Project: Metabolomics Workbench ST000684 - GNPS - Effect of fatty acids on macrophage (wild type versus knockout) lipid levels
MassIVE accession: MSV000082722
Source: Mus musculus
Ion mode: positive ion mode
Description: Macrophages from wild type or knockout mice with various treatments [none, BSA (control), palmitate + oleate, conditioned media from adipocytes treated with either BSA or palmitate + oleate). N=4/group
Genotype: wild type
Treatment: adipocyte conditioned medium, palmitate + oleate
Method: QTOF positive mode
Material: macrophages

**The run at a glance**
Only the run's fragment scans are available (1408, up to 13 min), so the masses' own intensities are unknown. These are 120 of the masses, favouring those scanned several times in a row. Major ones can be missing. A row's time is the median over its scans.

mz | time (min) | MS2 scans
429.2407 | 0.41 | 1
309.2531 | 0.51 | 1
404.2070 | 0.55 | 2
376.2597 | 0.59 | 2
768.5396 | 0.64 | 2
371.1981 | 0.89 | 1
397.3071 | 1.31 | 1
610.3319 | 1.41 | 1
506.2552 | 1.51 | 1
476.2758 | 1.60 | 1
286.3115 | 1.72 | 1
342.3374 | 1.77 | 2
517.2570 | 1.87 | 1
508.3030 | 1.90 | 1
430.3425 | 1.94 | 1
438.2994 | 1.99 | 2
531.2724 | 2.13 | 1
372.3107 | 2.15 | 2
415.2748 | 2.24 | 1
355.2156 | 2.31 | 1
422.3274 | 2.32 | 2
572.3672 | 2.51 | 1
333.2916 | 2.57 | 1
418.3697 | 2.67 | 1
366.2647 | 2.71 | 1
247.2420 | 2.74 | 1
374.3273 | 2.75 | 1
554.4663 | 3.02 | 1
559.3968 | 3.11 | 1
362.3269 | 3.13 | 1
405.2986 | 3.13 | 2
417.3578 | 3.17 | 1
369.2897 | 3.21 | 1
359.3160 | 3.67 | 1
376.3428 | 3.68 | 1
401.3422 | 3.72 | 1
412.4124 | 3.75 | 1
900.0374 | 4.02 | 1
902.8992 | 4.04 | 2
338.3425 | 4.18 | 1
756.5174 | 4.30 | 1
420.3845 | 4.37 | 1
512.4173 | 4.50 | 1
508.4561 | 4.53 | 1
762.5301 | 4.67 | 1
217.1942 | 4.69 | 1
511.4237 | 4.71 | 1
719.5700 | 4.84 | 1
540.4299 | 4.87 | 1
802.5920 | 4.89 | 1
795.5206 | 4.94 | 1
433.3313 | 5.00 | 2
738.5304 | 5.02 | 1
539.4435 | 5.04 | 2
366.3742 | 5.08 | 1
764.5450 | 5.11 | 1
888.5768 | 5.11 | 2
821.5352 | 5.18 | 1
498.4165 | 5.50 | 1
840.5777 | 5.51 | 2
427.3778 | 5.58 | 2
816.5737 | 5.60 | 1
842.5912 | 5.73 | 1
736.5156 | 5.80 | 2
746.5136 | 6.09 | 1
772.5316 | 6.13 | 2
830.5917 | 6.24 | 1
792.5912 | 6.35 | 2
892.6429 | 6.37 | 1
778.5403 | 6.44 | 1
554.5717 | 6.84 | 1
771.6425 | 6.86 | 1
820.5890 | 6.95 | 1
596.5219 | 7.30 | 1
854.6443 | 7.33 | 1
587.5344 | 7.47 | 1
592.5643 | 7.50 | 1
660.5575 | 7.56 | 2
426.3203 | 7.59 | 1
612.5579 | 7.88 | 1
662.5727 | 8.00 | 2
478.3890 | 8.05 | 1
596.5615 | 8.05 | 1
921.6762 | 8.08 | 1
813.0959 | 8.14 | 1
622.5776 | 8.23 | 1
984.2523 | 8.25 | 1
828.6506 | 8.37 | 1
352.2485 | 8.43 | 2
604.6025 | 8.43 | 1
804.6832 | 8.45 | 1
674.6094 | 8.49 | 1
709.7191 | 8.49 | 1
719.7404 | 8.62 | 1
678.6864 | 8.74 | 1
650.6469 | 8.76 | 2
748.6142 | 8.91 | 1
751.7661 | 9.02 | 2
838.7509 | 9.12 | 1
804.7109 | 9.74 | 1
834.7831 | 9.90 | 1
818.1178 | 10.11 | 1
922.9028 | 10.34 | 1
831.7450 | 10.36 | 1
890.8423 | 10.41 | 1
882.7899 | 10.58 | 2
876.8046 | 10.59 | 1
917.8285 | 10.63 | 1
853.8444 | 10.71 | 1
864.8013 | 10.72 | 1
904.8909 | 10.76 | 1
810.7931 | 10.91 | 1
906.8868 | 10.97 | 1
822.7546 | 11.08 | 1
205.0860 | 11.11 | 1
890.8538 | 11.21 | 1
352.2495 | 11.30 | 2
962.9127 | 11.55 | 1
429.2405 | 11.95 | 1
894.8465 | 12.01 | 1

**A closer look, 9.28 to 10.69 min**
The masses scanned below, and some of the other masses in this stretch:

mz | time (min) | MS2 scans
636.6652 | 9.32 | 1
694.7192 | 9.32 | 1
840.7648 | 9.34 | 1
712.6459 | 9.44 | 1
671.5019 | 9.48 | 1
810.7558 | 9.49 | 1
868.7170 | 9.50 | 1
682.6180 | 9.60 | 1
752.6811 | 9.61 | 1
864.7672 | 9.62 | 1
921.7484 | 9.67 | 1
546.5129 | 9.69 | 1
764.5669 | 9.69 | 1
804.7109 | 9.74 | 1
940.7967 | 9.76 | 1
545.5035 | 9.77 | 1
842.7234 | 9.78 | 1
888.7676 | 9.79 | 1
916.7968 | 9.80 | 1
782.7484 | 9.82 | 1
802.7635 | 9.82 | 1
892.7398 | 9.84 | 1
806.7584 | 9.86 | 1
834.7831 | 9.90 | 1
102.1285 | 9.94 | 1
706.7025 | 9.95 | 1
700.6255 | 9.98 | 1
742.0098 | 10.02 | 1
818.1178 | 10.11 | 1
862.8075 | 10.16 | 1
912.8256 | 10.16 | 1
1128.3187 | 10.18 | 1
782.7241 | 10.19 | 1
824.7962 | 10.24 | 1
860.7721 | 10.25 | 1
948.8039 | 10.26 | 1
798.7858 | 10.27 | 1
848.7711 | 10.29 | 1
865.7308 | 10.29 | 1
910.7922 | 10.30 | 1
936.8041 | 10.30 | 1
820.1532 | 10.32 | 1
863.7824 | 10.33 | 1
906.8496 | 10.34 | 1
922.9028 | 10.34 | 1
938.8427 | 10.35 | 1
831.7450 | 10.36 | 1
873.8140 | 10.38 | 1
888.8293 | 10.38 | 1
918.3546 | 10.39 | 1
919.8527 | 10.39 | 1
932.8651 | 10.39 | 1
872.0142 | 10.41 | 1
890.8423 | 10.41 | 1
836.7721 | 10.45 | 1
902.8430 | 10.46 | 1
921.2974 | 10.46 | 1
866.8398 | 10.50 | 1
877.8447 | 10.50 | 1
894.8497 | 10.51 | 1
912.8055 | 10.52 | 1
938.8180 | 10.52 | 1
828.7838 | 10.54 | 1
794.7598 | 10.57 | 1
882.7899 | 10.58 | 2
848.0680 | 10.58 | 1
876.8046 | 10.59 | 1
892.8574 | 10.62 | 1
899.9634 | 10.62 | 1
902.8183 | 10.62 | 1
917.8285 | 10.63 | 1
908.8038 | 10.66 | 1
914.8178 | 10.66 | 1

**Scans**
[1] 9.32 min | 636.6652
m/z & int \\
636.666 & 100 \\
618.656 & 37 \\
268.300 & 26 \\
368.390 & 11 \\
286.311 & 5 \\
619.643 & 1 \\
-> Fragments: 618.656 C42H84NO+, 368.390 C24H50NO+, 286.311 C18H40NO+, 268.300 C18H38N+. Composition C42H86NO2+; not identified further.

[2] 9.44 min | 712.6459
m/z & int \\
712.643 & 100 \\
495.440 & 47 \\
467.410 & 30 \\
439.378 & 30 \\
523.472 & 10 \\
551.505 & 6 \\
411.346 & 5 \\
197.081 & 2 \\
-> Fragment formulas: 495.440 C31H59O4+, 467.410 C29H55O4+. [M+NH4]+ of TG 40:0, C43H82O6 (rule-based lipid annotation). Sum composition; the individual chains are not resolved.

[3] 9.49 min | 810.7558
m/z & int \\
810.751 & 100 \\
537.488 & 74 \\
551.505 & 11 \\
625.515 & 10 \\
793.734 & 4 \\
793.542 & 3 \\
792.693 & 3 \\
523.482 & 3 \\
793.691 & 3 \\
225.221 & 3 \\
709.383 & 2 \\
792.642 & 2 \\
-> Lipid: TG 47:0 (C50H96O6, [M+NH4]+).

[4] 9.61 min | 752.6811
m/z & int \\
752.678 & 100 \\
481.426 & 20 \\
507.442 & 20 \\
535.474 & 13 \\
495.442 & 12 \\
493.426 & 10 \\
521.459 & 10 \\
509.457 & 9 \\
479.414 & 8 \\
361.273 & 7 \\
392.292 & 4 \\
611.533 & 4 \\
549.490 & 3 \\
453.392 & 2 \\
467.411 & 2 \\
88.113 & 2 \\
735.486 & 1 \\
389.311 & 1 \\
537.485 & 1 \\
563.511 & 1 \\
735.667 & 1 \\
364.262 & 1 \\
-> Assigned product ions: 507.442 C32H59O4+, 481.426 C30H57O4+. Level 3: TG 43:1 | C46H86O6 | [M+NH4]+.

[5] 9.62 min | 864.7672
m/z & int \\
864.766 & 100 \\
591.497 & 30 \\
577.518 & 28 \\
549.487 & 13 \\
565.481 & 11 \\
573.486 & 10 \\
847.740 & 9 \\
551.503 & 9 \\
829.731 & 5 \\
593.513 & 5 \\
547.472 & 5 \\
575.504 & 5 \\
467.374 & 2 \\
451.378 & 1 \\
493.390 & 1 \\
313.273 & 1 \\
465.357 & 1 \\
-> Fragment formulas: 591.497 C37H67O5+, 577.518 C37H69O4+. Composition C53H102NO7+; not identified further. Likely class: Glycerolipids.

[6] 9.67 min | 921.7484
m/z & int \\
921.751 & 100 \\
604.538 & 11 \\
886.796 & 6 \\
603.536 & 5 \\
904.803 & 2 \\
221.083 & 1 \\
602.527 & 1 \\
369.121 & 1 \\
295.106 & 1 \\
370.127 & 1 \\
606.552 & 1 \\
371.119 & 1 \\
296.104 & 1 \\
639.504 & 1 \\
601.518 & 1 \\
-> Best ion formula, uncertain: C57H102NaO7+.

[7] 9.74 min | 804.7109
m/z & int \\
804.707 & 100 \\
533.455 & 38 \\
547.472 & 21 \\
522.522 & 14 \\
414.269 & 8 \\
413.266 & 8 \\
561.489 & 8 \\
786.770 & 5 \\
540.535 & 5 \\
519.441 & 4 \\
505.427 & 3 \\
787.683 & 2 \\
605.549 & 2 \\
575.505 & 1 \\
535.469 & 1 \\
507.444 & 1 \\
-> Fragments: 547.472 C35H63O4+, 533.455 C34H61O4+, 522.522 C34H68NO2+. Composition C50H94NO6+; not identified further. Likely class: Glycerolipids.

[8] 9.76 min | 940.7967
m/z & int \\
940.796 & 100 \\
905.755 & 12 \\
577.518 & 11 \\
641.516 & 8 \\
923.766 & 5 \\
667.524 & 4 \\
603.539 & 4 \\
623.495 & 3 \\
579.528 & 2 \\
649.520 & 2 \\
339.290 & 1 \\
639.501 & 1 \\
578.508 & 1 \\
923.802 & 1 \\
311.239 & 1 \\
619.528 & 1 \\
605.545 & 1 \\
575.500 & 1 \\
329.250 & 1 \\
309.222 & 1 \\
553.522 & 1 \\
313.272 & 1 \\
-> Losses from the precursor: NH3 to 923.766, H2O + NH3 to 905.755. Best ion formula, uncertain: C57H107NNaO7+. Another ion of the same compound would help confirm this.

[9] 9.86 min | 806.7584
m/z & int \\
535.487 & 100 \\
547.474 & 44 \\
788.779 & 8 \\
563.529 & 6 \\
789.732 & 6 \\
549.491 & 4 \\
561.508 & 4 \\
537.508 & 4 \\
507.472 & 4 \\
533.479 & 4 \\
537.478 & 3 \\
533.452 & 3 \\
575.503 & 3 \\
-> Best ion formula, uncertain: C51H100NO5+.

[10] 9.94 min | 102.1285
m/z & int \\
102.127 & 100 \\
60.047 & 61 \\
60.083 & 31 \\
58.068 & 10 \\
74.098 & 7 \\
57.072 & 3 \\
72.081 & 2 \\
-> Losses from the precursor: C2H4 to 74.098. Best ion formula, uncertain: C6H16N+.

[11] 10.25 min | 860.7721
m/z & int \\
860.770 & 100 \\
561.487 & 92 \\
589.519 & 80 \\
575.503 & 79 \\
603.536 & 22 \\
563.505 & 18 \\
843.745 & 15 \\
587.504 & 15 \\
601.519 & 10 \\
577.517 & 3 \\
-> Peaks explained: 589.519 C38H69O4+, 575.503 C37H67O4+, 561.487 C36H65O4+. triacylglycerol; TG 51:3; C54H98O6; [M+NH4]+.

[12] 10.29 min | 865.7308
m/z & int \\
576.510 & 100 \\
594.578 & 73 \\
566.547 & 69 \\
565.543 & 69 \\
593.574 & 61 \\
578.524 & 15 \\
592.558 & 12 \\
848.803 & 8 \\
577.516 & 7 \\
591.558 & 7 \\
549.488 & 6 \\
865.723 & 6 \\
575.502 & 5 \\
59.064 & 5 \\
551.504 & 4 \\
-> Elutes with scan 11, and together they fit one molecule, C54H98O6, as [M+NH4]+ there and [M+Na]+ here. So this ion is probably C54H98NaO6+.

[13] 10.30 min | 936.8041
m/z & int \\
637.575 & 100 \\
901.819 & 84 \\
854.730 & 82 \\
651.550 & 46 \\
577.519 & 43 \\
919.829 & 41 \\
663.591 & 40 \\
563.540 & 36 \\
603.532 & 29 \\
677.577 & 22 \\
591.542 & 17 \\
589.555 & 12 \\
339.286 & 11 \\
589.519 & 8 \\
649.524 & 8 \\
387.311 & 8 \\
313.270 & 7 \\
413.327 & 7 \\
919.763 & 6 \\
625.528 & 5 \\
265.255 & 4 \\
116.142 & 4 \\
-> Fragment formulas: 637.575 C40H77O5+, 577.519 C37H69O4+. Best ion formula, uncertain: C60H106NO6+.

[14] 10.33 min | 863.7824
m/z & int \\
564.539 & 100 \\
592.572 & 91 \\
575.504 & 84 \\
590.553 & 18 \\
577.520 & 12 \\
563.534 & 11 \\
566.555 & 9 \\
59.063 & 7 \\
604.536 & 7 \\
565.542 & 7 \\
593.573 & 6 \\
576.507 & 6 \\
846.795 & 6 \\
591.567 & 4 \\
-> Best ion formula, uncertain: C53H103N2O6+. Another ion of the same compound would help confirm this.

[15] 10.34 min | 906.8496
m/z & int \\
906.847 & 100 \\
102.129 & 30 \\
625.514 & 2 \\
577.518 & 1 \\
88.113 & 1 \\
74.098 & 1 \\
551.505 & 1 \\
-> Composition C57H112NO6+; not identified further. A better scan would help confirm this.

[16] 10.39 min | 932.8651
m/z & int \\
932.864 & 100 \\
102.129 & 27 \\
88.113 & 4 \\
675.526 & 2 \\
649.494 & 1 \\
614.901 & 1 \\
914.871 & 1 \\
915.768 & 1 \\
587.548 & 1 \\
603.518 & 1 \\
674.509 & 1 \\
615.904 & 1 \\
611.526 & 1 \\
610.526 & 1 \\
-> Best ion formula, uncertain: C59H114NO6+. A better scan would help confirm this.

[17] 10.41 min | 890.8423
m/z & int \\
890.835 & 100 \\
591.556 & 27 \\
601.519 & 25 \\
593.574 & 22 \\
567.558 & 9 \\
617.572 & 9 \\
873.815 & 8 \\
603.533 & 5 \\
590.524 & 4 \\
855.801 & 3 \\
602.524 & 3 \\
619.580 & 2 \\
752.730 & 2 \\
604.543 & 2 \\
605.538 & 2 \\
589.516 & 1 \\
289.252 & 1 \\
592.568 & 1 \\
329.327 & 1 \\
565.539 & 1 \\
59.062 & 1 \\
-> Losses from the precursor: NH3 to 873.815, H2O + NH3 to 855.801. Formula: undetermined. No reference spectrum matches.

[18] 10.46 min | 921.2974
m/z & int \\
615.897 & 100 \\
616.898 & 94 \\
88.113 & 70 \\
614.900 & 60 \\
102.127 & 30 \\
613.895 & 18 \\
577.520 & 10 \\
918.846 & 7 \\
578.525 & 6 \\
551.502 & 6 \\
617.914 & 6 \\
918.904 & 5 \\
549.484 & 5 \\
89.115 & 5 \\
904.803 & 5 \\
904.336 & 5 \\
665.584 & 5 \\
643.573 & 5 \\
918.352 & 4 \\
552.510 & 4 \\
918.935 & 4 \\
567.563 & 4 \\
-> Low-mass fragments fit 102.127 C6H16N+, 88.113 C5H14N+. Formula: undetermined. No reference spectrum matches.

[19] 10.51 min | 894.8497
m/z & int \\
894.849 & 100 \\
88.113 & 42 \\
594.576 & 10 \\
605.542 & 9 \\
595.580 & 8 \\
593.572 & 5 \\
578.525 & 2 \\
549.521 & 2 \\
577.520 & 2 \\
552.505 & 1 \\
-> Best ion formula, uncertain: C56H112NO6+. A better scan would help confirm this.

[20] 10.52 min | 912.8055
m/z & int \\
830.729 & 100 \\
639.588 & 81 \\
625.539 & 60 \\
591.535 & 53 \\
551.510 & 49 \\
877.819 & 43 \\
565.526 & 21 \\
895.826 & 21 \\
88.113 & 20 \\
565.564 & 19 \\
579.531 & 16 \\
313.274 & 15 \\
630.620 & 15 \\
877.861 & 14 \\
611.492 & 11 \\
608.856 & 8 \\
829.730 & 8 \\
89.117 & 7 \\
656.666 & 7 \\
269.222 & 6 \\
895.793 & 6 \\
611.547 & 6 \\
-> Fragments: 625.539 C38H73O6+, 591.535 C38H71O4+. Best ion formula, uncertain: C58H106NO6+.

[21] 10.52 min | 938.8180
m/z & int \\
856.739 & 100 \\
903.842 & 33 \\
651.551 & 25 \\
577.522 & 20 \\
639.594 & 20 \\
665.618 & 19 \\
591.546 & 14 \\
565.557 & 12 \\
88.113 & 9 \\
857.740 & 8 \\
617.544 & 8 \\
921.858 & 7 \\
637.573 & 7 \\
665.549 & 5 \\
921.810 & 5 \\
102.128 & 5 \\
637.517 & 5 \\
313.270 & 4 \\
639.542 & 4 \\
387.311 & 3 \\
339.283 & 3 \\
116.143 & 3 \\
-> Assigned product ions: 856.739 C54H98NO6+, 639.594 C40H79O5+, 565.557 C37H73O3+. Best ion formula, uncertain: C60H108NO6+.

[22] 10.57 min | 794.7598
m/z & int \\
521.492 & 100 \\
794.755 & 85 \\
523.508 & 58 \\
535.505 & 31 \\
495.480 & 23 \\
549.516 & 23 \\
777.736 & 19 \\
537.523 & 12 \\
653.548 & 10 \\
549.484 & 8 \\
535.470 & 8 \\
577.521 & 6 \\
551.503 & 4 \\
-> Peaks explained: 523.508 C34H67O3+, 521.492 C34H65O3+. C50H100NO5+; most likely C50H96O5 as [M+NH4]+. No structure assigned. Likely class: Glycerolipids.

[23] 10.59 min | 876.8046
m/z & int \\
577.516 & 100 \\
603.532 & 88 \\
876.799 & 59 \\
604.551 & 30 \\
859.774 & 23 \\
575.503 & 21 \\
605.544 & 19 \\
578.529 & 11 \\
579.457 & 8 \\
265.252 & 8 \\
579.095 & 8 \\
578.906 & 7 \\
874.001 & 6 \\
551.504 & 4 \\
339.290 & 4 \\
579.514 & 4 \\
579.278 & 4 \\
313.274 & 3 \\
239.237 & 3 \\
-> Fragments: 859.774 C55H103O6+, 604.551 C35H74NO6+, 603.532 C39H71O4+, 577.516 C37H69O4+. Composition C55H106NO6+; not identified further.

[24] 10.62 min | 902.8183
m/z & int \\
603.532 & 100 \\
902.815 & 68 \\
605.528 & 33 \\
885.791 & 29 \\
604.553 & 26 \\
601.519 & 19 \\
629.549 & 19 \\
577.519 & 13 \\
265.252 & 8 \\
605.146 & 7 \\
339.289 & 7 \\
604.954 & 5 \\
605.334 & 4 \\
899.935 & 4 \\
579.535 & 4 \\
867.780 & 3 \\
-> Fragments: 885.791 C57H105O6+, 604.553 C35H74NO6+, 603.532 C39H71O4+, 601.519 C39H69O4+. Composition C57H108NO6+; not identified further. Likely class: Glycerolipids.

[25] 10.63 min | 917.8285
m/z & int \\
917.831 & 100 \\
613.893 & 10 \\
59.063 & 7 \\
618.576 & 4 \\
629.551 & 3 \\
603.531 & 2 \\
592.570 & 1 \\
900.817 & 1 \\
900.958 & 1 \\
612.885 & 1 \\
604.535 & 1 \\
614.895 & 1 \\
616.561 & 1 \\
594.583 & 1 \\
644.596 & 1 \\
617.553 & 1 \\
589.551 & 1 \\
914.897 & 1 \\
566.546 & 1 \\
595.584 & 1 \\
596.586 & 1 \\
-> Composition C57H109N2O6+; not identified further. Another ion of the same compound would help confirm this.

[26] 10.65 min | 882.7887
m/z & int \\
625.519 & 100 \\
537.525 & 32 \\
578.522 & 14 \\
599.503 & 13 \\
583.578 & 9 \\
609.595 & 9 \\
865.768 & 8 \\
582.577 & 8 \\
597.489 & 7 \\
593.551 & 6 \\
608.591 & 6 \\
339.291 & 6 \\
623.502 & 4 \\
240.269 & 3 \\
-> Fragment formulas: 865.768 C57H101O5+, 625.519 C41H69O4+, 609.595 C43H77O+, 599.503 C39H67O4+, 583.578 C41H75O+, 537.525 C35H69O3+. Best ion formula, uncertain: C57H104NO5+.

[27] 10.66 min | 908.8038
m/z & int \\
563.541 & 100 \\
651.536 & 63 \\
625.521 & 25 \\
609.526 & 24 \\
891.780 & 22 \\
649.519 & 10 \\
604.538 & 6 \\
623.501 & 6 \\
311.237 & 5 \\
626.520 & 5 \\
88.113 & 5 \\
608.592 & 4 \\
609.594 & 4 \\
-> Assigned ions: 651.536 C43H71O4+, 625.521 C41H69O4+, 609.526 C41H69O3+, 563.541 C37H71O3+. C59H106NO5+; most likely C59H102O5 as [M+NH4]+. No structure assigned. Likely class: Glycerolipids.

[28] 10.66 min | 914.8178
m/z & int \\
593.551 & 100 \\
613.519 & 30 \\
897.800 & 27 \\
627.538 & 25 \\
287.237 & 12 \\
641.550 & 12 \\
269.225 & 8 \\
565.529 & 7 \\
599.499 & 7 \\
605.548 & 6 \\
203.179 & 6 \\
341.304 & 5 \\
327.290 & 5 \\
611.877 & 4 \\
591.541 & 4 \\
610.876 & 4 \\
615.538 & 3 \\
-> Assigned ions: 641.550 C42H73O4+, 627.538 C41H71O4+, 613.519 C40H69O4+, 593.551 C38H73O4+, 287.237 C20H31O+, 269.225 C20H29+. Lipid: TG 55:4 (C58H104O6, [M+NH4]+). Only the total of carbons and double bonds is known.

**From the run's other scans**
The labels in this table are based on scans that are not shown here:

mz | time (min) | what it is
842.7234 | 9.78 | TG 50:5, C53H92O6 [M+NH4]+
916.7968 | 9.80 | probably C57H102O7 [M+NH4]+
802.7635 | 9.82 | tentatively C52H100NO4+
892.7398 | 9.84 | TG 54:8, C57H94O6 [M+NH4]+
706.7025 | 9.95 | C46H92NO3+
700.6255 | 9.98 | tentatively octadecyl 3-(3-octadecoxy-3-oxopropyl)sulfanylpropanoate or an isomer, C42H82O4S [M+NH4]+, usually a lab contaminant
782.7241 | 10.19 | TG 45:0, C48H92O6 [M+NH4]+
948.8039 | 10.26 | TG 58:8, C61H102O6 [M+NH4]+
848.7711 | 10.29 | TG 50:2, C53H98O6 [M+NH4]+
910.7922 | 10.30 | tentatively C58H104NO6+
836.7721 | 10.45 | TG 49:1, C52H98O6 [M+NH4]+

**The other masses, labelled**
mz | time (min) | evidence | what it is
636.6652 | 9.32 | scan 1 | C42H86NO2+
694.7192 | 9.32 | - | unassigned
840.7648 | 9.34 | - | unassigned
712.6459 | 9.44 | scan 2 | TG 40:0, C43H82O6 [M+NH4]+
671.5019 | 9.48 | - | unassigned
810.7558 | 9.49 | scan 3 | TG 47:0, C50H96O6 [M+NH4]+
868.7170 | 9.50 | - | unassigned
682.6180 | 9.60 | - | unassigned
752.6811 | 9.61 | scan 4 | TG 43:1, C46H86O6 [M+NH4]+
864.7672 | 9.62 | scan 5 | C53H102NO7+
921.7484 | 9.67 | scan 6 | tentatively C57H102NaO7+
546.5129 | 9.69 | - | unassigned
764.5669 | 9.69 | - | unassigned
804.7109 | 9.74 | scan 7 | C50H94NO6+
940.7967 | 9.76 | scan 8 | tentatively C57H107NNaO7+
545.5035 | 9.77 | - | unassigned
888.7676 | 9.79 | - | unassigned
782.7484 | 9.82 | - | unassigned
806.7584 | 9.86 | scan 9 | tentatively C51H100NO5+
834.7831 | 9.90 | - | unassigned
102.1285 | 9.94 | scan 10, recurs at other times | tentatively C6H16N+ (perhaps background, or a peak's tail)
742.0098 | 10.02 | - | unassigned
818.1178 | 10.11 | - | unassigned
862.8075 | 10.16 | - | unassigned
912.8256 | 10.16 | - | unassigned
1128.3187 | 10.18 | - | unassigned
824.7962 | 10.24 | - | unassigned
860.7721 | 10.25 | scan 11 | TG 51:3, C54H98O6 [M+NH4]+
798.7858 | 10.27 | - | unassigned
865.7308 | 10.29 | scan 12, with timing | probably [M+Na]+ of the molecule that gives 860.7721 (TG 51:3)
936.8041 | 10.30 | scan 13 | tentatively C60H106NO6+
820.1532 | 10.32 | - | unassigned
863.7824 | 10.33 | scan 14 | tentatively C53H103N2O6+
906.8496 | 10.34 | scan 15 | probably C57H112NO6+
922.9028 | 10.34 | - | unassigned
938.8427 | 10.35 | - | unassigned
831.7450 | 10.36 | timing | probably [M+H]+ of the molecule that gives 848.7711 (TG 50:2)
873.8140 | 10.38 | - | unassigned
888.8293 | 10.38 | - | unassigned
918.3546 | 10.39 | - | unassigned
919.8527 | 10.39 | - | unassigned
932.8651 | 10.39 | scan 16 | tentatively C59H114NO6+
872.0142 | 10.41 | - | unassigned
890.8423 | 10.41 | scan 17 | unassigned
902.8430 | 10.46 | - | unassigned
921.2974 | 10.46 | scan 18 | unassigned
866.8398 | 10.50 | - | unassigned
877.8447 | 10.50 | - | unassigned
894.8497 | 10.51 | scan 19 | tentatively C56H112NO6+
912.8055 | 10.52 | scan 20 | tentatively C58H106NO6+
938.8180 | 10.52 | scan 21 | tentatively C60H108NO6+
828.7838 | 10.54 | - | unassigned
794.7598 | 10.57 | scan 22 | probably C50H96O5 [M+NH4]+
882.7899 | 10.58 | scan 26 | tentatively C57H104NO5+
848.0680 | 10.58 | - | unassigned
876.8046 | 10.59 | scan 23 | C55H106NO6+
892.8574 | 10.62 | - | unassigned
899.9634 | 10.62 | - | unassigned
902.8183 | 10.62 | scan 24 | C57H108NO6+
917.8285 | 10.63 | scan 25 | probably C57H109N2O6+
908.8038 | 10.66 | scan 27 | probably C59H102O5 [M+NH4]+
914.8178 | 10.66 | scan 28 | TG 55:4, C58H104O6 [M+NH4]+

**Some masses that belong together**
- At 10.25 min, 2 masses probably come from one molecule, TG 51:3 (C54H98O6): 860.7721 [M+NH4]+ and 865.7308 [M+Na]+.
- At 10.29 min, 2 masses probably come from one molecule, TG 50:2 (C53H98O6): 848.7711 [M+NH4]+ and 831.7450 [M+H]+.